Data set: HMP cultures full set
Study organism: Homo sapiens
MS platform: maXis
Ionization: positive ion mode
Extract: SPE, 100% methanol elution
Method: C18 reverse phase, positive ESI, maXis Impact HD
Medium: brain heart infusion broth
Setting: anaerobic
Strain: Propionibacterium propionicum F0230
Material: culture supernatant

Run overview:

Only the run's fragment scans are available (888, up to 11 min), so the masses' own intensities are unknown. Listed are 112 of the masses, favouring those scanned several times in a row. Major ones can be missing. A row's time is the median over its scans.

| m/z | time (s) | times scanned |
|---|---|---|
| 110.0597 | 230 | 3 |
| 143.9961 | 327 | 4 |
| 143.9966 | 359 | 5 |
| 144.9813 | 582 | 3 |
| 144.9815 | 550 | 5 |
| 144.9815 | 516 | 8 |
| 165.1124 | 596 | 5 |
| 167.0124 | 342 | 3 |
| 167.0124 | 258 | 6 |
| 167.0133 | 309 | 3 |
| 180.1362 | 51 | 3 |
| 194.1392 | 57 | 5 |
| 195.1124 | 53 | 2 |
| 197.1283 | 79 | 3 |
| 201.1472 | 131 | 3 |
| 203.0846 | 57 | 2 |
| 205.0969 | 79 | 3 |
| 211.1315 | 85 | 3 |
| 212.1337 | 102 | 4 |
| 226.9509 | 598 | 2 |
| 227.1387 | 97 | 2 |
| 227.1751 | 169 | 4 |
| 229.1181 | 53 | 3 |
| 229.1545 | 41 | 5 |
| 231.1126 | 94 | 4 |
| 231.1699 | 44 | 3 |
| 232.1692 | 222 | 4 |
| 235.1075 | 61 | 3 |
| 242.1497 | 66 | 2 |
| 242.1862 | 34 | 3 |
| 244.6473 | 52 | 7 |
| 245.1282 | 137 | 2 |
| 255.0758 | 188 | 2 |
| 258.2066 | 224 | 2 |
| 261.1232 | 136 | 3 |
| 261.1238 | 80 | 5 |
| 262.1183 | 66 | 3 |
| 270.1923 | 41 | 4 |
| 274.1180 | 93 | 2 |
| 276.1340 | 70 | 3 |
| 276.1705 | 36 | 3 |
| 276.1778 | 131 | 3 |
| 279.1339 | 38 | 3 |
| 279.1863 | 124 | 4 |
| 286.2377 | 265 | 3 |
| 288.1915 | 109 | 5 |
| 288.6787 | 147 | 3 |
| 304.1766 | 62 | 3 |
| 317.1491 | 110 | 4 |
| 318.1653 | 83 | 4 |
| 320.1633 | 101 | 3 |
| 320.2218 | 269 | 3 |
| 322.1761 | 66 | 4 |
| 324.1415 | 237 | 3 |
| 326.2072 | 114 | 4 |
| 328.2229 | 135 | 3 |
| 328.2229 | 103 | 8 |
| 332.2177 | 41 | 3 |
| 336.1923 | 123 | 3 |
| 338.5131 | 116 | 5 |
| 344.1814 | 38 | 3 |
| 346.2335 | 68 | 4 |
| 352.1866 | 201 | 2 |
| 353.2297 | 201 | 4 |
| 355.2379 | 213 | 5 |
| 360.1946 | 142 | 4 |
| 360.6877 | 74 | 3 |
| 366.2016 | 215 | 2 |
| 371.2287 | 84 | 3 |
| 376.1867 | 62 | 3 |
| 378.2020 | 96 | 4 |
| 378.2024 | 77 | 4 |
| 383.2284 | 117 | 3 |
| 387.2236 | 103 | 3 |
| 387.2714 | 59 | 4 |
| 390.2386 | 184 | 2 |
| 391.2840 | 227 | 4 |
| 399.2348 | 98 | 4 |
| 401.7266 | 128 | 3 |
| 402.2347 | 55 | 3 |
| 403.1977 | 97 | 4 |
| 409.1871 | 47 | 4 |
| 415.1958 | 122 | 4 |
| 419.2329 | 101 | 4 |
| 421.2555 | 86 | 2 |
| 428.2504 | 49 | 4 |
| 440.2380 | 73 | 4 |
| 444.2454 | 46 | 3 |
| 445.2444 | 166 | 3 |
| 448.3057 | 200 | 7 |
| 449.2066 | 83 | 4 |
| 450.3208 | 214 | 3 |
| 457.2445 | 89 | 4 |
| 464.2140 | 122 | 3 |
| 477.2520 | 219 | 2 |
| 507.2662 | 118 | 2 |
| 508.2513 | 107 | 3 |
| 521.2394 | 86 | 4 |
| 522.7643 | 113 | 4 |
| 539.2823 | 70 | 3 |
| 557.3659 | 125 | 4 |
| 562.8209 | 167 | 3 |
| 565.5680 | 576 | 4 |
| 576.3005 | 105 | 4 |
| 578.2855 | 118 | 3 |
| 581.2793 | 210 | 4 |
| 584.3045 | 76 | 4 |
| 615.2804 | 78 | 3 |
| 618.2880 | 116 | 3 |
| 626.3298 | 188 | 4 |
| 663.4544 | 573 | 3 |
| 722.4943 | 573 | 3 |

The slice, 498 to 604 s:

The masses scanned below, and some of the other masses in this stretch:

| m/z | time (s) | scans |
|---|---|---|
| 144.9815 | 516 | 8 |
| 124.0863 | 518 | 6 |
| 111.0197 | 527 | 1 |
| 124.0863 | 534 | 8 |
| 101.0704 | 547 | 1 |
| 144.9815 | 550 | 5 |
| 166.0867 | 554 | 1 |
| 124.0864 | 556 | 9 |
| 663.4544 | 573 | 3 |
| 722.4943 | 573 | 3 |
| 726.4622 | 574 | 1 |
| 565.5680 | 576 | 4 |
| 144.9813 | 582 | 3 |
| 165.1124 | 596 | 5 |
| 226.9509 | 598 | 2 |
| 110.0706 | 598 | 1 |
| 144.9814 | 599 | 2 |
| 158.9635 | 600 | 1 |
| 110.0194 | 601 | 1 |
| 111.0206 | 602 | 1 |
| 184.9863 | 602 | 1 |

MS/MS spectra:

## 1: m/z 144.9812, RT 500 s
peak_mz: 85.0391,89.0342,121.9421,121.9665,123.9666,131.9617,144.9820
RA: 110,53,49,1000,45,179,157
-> Likely inorganic or metal-containing ion. (p = 0.80)

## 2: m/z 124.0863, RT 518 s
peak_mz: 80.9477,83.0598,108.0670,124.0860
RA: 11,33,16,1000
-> Ion formula C6H10N3+; adduct and structure open. This scan alone may not settle the call. (p = 0.92).
Peak formulas, by exact mass: 124.0860 C6H10N3+ (precursor); 108.0670 C6H8N2+•; 83.0598 C4H7N2+ loss of C2H3N

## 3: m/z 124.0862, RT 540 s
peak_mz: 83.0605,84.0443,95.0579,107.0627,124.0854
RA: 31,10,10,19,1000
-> Ion formula C6H10N3+; adduct and structure open. This scan alone may not settle the call.

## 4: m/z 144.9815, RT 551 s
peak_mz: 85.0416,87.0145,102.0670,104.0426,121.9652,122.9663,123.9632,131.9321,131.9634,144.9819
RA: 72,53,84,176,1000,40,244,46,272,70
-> Likely inorganic or metal-containing ion. (p = 0.80)

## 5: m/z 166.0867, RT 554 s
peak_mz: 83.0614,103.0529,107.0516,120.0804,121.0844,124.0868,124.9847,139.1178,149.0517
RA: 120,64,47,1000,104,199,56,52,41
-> Likely formula C9H11NO2 ([M+H]+, ion C9H12NO2+). This scan alone may not settle the call. (p = 0.85).
Peak formulas, by exact mass: 103.0529 C8H7+ loss of CH5NO2
Chance of each structure for C9H11NO2 [M+H]+: Phenylalanine, NC(Cc1ccccc1)C(=O)O (0.32); 2,3,5,6-tetrahydro-1H-indole-2-carboxylic acid, O=C(O)C1CC2=CCCC=C2N1 (0.03); other (0.65)

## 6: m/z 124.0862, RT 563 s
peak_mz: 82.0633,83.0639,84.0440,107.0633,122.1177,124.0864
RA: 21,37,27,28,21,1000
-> Ion formula C6H10N3+; adduct and structure open. This scan alone may not settle the call.

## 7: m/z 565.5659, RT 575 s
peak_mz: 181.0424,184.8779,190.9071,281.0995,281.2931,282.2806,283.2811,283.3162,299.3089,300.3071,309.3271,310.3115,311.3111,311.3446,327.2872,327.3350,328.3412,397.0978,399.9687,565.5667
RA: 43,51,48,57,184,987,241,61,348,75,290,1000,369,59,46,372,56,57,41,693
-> Ion formula C36H73N2O2+; adduct and structure open. This scan alone may not settle the call.

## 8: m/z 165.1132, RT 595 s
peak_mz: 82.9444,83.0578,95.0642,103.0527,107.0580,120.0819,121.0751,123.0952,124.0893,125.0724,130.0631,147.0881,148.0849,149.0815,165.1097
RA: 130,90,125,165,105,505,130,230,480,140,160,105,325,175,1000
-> Fragments with one fitting formula: 149.0815 C7H9N4+, 121.0751 C7H9N2+. No confident formula. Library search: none.

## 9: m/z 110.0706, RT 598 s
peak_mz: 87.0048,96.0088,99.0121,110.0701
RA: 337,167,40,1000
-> Best ion formula, uncertain: C5H8N3+. This scan alone may not settle the call.

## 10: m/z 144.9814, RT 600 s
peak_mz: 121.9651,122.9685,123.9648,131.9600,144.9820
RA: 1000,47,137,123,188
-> Likely inorganic or metal-containing ion. (p = 0.80)

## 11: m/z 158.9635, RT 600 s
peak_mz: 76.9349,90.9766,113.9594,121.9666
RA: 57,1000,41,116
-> Likely salt cluster ion. (p = 0.65)

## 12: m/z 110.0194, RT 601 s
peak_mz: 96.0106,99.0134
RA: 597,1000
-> Likely inorganic or metal-containing ion. This scan alone may not settle the call. (p = 0.80)

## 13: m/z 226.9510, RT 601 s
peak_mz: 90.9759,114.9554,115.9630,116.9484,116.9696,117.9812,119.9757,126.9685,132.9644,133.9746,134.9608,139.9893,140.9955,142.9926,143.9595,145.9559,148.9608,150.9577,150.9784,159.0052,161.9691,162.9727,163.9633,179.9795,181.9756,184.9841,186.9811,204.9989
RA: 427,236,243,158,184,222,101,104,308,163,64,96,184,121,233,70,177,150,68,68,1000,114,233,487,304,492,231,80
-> Likely salt cluster ion. (p = 0.65)

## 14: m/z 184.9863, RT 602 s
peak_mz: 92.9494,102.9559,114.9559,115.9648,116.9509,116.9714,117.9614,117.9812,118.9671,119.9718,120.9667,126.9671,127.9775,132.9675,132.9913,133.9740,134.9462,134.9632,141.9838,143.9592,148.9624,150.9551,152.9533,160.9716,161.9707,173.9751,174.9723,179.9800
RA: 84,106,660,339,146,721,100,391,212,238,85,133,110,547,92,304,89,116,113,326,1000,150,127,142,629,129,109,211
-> Likely inorganic or metal-containing ion. (p = 0.80)

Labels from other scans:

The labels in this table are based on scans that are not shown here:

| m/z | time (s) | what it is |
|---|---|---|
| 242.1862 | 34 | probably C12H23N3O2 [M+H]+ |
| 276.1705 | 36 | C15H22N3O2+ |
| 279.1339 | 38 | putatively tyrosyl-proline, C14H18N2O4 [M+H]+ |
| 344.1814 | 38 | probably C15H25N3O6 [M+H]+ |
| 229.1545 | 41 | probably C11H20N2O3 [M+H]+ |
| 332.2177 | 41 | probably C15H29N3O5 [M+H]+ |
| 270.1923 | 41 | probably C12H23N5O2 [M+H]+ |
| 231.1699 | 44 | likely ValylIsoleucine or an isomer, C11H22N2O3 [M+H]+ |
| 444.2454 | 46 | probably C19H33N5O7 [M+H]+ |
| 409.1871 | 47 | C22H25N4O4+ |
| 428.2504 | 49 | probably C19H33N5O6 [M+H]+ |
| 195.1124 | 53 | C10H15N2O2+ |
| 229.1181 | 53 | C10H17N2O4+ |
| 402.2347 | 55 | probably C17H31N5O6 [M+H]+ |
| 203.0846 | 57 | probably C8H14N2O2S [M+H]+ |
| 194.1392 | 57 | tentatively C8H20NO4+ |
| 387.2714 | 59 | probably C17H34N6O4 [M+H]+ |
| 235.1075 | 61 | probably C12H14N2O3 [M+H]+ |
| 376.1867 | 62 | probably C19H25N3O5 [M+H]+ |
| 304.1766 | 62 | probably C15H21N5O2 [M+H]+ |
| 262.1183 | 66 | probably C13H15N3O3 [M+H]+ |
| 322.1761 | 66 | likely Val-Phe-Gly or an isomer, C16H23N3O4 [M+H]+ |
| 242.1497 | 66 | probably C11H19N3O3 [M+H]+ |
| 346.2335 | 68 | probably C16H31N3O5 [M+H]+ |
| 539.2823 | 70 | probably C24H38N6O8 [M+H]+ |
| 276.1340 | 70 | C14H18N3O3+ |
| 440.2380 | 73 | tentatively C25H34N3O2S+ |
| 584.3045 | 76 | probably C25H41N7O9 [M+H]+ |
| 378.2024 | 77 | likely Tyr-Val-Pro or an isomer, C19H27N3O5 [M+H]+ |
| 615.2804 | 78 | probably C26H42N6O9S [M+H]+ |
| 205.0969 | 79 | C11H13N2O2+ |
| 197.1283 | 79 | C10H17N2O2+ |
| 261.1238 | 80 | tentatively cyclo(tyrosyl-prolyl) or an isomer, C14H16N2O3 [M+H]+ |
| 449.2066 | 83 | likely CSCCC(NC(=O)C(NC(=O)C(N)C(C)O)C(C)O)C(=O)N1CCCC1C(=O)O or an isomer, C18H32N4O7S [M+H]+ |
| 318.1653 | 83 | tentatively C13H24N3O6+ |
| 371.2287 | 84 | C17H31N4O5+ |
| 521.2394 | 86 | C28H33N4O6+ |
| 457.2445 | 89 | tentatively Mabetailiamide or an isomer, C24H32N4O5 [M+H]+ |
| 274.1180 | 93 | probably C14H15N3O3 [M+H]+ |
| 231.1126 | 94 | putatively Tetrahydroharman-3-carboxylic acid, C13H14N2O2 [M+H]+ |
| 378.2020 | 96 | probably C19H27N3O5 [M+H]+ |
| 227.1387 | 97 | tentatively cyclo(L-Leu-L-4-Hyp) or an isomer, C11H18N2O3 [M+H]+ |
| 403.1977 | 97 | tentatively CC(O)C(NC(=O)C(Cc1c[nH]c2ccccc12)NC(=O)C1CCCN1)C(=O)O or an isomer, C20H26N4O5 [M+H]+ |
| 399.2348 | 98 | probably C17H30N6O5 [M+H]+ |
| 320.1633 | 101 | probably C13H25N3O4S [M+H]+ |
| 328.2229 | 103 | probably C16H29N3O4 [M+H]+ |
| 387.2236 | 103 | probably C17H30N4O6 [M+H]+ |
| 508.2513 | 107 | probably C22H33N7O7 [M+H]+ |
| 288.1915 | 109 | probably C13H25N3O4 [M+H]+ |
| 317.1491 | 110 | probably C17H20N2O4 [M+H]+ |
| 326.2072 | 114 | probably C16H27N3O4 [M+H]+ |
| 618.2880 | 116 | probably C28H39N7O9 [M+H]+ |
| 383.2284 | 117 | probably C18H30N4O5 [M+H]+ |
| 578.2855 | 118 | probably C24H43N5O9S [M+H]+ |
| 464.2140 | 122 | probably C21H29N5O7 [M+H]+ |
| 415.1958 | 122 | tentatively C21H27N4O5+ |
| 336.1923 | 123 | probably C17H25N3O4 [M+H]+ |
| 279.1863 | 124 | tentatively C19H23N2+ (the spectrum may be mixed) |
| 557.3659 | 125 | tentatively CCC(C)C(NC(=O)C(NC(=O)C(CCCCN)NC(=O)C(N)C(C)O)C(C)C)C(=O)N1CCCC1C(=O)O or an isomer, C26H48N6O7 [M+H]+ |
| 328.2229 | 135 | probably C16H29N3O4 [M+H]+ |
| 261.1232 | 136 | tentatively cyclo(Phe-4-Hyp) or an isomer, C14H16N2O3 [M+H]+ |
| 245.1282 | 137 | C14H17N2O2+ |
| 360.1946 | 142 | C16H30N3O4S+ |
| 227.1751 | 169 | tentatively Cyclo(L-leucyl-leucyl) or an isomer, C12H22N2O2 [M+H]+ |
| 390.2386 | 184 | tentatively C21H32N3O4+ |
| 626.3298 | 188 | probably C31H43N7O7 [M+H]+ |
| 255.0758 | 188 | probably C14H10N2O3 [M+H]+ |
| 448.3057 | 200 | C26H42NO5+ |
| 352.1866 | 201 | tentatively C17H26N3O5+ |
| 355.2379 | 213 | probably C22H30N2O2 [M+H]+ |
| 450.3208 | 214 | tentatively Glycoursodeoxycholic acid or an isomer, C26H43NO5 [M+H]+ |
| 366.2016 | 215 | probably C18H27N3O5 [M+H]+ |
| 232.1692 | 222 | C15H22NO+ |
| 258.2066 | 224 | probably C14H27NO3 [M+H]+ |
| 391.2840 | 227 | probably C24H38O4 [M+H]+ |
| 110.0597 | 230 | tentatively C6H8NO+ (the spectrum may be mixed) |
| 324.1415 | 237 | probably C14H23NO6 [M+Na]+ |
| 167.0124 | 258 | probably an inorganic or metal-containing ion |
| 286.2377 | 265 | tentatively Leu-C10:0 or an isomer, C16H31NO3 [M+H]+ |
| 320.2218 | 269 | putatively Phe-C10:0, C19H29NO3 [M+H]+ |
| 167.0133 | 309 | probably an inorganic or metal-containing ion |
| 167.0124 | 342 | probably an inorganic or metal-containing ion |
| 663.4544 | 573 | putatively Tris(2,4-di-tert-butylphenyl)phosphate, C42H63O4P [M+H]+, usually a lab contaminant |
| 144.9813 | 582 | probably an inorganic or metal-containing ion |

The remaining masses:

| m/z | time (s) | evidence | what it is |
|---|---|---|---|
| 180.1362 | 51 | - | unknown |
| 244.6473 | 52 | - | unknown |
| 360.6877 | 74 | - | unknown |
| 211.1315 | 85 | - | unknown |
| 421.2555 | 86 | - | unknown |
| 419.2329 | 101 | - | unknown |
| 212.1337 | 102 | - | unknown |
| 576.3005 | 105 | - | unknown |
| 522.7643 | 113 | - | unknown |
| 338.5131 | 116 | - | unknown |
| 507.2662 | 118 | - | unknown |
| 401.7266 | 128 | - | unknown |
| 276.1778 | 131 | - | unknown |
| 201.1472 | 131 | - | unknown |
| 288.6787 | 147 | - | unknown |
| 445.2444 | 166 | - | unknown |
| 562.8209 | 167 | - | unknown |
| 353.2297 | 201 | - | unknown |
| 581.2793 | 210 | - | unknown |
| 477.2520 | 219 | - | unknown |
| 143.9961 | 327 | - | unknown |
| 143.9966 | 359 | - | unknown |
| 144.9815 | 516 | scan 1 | probably an inorganic or metal-containing ion |
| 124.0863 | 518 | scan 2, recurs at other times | probably C6H10N3+ (perhaps background, or a peak's tail) |
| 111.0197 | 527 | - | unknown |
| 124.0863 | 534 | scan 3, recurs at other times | probably C6H10N3+ (perhaps background, or a peak's tail) |
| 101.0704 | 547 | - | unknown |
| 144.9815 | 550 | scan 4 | probably an inorganic or metal-containing ion |
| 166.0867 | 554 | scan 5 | probably C9H11NO2 [M+H]+ |
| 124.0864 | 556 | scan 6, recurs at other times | probably C6H10N3+ (perhaps background, or a peak's tail) |
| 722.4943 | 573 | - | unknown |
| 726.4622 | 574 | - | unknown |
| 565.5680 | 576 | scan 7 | probably C36H73N2O2+ |
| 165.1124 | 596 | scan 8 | unknown |
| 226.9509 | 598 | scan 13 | probably a salt cluster ion |
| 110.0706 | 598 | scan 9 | tentatively C5H8N3+ |
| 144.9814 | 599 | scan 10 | probably an inorganic or metal-containing ion |
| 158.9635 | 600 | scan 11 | probably a salt cluster ion |
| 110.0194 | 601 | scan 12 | probably an inorganic or metal-containing ion |
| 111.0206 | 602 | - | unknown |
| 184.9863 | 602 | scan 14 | probably an inorganic or metal-containing ion |